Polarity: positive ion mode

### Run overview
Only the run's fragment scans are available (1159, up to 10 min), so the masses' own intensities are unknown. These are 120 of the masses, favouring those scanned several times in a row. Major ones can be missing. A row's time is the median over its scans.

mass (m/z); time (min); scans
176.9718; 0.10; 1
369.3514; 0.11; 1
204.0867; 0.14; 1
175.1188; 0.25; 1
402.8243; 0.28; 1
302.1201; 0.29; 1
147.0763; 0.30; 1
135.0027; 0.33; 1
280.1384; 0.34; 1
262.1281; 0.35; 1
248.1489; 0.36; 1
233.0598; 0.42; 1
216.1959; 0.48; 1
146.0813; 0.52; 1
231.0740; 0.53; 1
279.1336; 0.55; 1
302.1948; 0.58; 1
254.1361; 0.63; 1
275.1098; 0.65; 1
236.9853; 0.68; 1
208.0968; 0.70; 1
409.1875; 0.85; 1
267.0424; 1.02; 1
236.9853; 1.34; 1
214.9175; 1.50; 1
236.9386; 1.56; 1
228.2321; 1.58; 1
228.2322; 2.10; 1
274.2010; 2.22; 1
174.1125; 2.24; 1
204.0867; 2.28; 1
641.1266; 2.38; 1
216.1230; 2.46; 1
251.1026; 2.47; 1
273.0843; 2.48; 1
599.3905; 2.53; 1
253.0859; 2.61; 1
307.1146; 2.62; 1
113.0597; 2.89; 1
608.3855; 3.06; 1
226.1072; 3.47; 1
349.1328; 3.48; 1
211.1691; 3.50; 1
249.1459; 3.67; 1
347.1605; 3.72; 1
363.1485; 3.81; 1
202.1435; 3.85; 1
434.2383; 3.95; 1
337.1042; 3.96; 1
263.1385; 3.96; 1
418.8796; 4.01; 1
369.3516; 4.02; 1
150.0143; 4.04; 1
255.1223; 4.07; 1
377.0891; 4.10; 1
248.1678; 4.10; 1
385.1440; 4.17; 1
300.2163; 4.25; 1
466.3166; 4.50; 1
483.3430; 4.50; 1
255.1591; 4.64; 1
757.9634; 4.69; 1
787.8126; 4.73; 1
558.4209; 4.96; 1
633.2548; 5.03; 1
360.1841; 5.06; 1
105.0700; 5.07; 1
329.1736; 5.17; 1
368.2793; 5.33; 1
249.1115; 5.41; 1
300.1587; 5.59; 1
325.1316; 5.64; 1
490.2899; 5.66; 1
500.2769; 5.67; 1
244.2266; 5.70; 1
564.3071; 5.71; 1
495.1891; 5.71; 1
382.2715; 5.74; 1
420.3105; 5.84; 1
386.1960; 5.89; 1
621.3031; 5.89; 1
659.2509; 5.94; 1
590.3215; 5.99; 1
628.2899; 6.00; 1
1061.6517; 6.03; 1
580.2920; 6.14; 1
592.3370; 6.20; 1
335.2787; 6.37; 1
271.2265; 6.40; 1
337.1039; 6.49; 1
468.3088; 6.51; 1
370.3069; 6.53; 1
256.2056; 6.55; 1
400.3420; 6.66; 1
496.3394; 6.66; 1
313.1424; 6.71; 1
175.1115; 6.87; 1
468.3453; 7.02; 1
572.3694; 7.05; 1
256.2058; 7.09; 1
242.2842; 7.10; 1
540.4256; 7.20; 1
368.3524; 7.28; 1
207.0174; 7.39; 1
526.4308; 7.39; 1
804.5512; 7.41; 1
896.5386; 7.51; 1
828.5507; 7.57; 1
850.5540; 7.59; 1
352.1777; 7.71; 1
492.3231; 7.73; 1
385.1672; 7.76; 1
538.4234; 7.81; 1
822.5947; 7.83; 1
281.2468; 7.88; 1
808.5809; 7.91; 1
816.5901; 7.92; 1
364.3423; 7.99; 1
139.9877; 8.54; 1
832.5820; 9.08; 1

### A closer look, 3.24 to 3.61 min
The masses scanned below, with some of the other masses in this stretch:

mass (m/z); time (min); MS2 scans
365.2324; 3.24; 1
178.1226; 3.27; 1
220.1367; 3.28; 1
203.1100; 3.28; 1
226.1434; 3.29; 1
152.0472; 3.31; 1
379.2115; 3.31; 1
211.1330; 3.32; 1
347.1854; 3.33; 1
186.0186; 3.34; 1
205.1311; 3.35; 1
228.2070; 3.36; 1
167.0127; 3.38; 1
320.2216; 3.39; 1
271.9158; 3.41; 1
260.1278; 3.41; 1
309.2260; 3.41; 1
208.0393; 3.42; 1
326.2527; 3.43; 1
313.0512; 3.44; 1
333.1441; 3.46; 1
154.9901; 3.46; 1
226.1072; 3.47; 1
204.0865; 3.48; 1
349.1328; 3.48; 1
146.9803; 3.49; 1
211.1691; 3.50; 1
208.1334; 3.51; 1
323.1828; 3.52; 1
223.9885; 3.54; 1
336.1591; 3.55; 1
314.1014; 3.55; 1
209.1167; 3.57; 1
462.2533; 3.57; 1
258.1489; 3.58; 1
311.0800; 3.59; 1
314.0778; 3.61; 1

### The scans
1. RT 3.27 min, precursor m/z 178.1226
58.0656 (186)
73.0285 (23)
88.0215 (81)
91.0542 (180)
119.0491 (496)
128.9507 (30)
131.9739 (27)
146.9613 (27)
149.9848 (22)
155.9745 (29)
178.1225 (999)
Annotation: C11H16NO+; most likely C11H16NO as [M]+. No structure assigned. This scan alone may not settle the call.
Peak assignments: 58.0656 C3H8N+ (loss of C8H8O); 91.0542 C7H7+ (loss of C4H9NO); 119.0491 C8H7O+ (loss of C3H9N); 178.1225 C11H16NO+ (precursor)
Possible structures for C11H16NO [M]+ (probability): (2-formylphenyl)methyl-trimethylazanium, C[N+](C)(C)Cc1ccccc1C=O, p=0.31; trimethyl(phenacyl)azanium, C[N+](C)(C)CC(=O)c1ccccc1, p=0.12; (3-formylphenyl)methyl-trimethylazanium, C[N+](C)(C)Cc1cccc(C=O)c1, p=0.11; (4-formylphenyl)methyl-trimethylazanium, C[N+](C)(C)Cc1ccc(C=O)cc1, p=0.09; none of these, p=0.37

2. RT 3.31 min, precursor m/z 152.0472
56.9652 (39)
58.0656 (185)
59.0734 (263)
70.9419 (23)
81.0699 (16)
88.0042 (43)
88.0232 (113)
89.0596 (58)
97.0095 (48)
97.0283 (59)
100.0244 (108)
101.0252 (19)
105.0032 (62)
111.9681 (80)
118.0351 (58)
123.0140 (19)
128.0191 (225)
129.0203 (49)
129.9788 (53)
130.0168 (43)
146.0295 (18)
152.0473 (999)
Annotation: Tentative composition C6H11KNO+. Another ion of the same compound would help confirm this.

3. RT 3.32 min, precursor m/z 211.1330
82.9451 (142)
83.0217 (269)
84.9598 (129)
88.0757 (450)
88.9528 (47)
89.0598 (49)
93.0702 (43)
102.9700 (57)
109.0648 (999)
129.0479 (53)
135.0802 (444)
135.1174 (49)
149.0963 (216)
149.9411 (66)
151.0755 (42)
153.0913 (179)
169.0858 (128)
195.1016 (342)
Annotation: C12H19O3+; most likely C12H18O3 as [M+H]+. No structure assigned.
Peak assignments: 93.0702 C7H9+ (loss of C5H10O3); 109.0648 C7H9O+ (loss of C5H10O2); 135.0802 C9H11O+ (loss of C3H8O2); 135.1174 C10H15+ (loss of C2H4O3); 149.0963 C10H13O+ (loss of C2H6O2); 151.0755 C9H11O2+ (loss of C3H8O); 153.0913 C9H13O2+ (loss of C3H6O); 169.0858 C9H13O3+ (loss of C3H6); 195.1016 C11H15O3+ (loss of CH4)

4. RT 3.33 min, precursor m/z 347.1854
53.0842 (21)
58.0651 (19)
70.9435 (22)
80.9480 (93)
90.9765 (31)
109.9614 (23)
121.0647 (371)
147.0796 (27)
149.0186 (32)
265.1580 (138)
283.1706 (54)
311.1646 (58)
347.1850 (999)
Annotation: C20H27O5+; most likely C20H26O5 as [M+H]+. No structure assigned.
Peak assignments: 121.0647 C8H9O+; 147.0796 C10H11O+; 265.1580 C19H21O+; 311.1646 C20H23O3+ (loss of 2 H2O); 347.1850 C20H27O5+ (precursor)
Possible structures for C20H26O5 [M+H]+ (probability): CC12CCC(=O)C=C1CCC1C2C(=O)CC2(C)C1CCC2(O)C(=O)O, p=0.50; CC12CCC(=O)C=C1CCC1C2C(O)CC23OC2(C(=O)CO)CCC13, p=0.07; none of these, p=0.43

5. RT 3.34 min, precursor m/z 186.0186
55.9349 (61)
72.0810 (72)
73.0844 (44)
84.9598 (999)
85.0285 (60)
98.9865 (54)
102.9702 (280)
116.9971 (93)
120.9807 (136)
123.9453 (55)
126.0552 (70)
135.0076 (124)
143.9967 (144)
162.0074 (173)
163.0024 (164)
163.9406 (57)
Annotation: Probably not a sample metabolite as such: calcium adduct ion, CaC4H8N3O3+.

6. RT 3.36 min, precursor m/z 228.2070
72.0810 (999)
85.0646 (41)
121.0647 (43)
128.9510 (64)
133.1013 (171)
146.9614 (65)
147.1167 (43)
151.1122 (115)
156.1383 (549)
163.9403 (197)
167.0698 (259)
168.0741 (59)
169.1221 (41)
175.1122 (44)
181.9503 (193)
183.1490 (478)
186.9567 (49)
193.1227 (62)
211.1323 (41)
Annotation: Tentative composition C12H26N3O+. This scan alone may not settle the call.
Peak assignments: 72.0810 C4H10N+ (loss of C8H16N2O); 85.0646 C5H9O+ (loss of C7H17N3); 121.0647 C8H9O+; 156.1383 C9H18NO+ (loss of C3H8N2); 183.1490 C10H19N2O+ (loss of C2H7N)

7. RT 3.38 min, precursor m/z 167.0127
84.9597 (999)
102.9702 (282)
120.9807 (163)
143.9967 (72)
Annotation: Likely inorganic or metal-containing ion.

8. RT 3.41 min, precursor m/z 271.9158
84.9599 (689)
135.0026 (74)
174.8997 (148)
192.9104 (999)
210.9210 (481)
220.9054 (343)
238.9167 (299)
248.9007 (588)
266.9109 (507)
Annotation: Likely inorganic or metal-containing ion.

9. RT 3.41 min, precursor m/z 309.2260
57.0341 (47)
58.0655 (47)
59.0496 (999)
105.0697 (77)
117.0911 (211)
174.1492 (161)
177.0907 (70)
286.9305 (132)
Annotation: [M+H]+ of C15H32O6, probably PPG (5), CC(O)COC(C)COC(C)COC(C)COC(C)CO. This scan alone may not settle the call.
Peak assignments: 57.0341 C3H5O+; 59.0496 C3H7O+; 105.0697 C8H9+; 117.0911 C6H13O2+ (loss of C9H20O4)
Possible structures for C15H32O6 [M+H]+ (probability): PPG (5), CC(O)COC(C)COC(C)COC(C)COC(C)CO, p=0.71; CC(O)COC(C)COCC(C)OCC(C)OCC(C)O, p=0.11; none of these, p=0.18

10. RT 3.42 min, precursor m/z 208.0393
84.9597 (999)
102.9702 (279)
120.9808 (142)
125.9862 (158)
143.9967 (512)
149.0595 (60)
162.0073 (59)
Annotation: Probably not a sample metabolite as such: calcium adduct ion, CaC7H10N3O2+.

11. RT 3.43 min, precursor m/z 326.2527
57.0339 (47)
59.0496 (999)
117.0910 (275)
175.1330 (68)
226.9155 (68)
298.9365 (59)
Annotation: Elutes with scan 9, and together they fit one molecule, C15H32O6, as [M+H]+ there and [M+NH4]+ here. Tentatively PPG (5), CC(O)COC(C)COC(C)COC(C)COC(C)CO (C15H32O6, [M+NH4]+). Likely class: Organooxygen compounds.
Peak assignments: 57.0339 C3H5O+; 59.0496 C3H7O+; 117.0910 C6H13O2+; 175.1330 C9H19O3+
Possible structures for C15H32O6 [M+NH4]+ (probability): PPG (5), CC(O)COC(C)COC(C)COC(C)COC(C)CO, p=0.70; OCCCOCCCOCCCOCCCOCCCO, p=0.09; CC(O)COCC(C)OC(C)COCC(C)OC(C)CO, p=0.03; none of these, p=0.18

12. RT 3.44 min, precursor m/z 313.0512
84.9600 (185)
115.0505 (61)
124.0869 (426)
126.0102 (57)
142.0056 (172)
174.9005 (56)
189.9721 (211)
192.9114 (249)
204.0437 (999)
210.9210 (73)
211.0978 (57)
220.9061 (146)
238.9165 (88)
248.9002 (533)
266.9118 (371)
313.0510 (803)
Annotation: Tentative composition C12H14ClN4O2S+.

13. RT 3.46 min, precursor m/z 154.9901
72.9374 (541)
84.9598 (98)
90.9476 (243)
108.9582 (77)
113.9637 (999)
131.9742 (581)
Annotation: Likely inorganic or metal-containing ion.

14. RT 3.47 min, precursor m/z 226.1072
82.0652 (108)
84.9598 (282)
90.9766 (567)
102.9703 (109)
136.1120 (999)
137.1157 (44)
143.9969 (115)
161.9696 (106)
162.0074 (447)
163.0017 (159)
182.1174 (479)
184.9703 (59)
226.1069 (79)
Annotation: Tentative composition C11H16NO4+. Much of the strong signal is not assigned to this ion.

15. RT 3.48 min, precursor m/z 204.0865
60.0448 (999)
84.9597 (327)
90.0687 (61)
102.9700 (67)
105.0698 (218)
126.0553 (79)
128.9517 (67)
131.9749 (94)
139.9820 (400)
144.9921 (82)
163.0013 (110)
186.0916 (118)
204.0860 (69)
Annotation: Tentative composition C8H14NO5+. The call may need more than this one scan.

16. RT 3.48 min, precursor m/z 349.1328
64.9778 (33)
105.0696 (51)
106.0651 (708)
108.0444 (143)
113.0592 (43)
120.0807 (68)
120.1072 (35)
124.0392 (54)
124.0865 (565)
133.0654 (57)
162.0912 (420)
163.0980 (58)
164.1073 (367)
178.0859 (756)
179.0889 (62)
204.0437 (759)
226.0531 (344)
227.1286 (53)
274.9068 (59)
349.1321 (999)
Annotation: Tentatively Cc1cc(C)nc(NS(=O)(=O)c2ccc(NC(=O)C(C)C)cc2)n1 or a related isomer (C16H20N4O3S, [M+H]+). Likely class: Benzene and substituted derivatives.
Peak assignments: 105.0696 C8H9+; 106.0651 C7H8N+; 108.0444 C6H6NO+; 113.0592 C6H9O2+; 120.0807 C8H10N+; 124.0392 C6H6NO2+; 124.0865 C6H10N3+; 133.0654 C9H9O+; 162.0912 C10H12NO+ (loss of C6H9N3O2S); 163.0980 C8H11N4+ (loss of C8H10O3S); 164.1073 C10H14NO+ (loss of C6H7N3O2S); 178.0859 C10H12NO2+ (loss of C6H9N3OS); 226.0531 C10H12NO3S+ (loss of C6H9N3); 227.1286 C13H15N4+ (loss of C3H6O3S); 349.1321 C16H21N4O3S+ (precursor)

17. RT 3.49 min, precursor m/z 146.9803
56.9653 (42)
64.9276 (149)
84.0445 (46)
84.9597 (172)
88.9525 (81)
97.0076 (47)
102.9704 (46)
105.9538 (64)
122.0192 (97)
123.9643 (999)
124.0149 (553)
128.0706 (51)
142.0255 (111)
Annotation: Likely inorganic or metal-containing ion. This scan alone may not settle the call.

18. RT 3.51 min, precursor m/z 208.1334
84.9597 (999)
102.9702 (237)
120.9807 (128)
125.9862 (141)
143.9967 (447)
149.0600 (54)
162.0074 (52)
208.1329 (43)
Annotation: Tentative composition C12H18NO2+. Much of the strong signal is not assigned to this ion.

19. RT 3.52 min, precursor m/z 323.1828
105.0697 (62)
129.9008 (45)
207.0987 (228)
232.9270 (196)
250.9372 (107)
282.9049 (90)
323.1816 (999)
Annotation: Tentative composition C16H28NaO5+.

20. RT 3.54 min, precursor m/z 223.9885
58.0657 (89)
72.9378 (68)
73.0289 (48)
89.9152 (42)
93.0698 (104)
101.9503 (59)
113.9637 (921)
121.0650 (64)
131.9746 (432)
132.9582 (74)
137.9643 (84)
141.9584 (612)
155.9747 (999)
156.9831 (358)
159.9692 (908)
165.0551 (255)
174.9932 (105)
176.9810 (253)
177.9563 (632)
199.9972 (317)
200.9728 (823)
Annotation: Likely inorganic or metal-containing ion.

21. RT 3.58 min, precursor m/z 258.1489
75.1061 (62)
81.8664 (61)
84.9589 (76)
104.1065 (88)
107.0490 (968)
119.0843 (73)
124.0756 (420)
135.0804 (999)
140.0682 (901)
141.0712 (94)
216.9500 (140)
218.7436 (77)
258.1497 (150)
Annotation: C16H20NO2+; most likely C16H19NO2 as [M+H]+. No structure assigned.
Peak assignments: 104.1065 C5H14NO+ (loss of C11H6O); 107.0490 C7H7O+ (loss of C9H13NO); 124.0756 C7H10NO+ (loss of C9H10O); 135.0804 C9H11O+ (loss of C7H9NO); 258.1497 C16H20NO2+ (precursor)

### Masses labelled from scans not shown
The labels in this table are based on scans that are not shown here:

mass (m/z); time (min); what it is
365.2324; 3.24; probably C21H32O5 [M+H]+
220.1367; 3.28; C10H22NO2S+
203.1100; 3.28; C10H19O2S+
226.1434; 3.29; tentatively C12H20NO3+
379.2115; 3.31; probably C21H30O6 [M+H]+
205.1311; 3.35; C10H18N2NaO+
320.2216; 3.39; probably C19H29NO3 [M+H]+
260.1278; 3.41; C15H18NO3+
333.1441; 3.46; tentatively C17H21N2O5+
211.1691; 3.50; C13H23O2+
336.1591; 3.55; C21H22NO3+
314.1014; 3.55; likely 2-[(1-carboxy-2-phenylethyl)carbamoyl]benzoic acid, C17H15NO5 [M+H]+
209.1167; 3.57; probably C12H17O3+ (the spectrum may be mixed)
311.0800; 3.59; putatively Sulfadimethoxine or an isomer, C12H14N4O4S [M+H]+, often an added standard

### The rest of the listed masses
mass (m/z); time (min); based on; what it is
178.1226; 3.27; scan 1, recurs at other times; probably C11H16NO [M]+ (perhaps background, or a peak's tail)
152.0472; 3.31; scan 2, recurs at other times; tentatively C6H11KNO+ (perhaps background, or a peak's tail)
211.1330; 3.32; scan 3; probably C12H18O3 [M+H]+
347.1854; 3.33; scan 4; probably C20H26O5 [M+H]+
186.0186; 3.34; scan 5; probably a calcium adduct ion
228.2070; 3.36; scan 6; tentatively C12H26N3O+
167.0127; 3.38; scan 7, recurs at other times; probably an inorganic or metal-containing ion (perhaps background, or a peak's tail)
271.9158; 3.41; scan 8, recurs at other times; probably an inorganic or metal-containing ion (perhaps background, or a peak's tail)
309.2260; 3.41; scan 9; likely PPG (5), C15H32O6 [M+H]+, usually a lab contaminant
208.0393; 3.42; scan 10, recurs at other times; probably a calcium adduct ion (perhaps background, or a peak's tail)
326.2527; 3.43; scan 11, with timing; probably [M+NH4]+ of the molecule that gives 309.2260 (likely PPG (5)), usually a lab contaminant
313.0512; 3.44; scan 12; tentatively C12H14ClN4O2S+
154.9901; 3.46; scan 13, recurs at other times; probably an inorganic or metal-containing ion (perhaps background, or a peak's tail)
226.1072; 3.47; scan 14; tentatively C11H16NO4+ (the spectrum may be mixed)
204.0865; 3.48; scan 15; tentatively C8H14NO5+
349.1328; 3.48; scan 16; tentatively Cc1cc(C)nc(NS(=O)(=O)c2ccc(NC(=O)C(C)C)cc2)n1 or an isomer, C16H20N4O3S [M+H]+
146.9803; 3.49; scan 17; probably an inorganic or metal-containing ion
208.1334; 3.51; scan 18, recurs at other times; tentatively C12H18NO2+ (the spectrum may be mixed) (perhaps background, or a peak's tail)
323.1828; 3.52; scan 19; tentatively C16H28NaO5+
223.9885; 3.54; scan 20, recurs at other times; probably an inorganic or metal-containing ion (perhaps background, or a peak's tail)
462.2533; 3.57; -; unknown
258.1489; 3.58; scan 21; probably C16H19NO2 [M+H]+
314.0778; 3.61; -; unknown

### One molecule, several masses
- At 3.41 min, 2 masses probably come from one molecule, likely PPG (5) (C15H32O6), usually a lab contaminant: 309.2260 [M+H]+ and 326.2527 [M+NH4]+.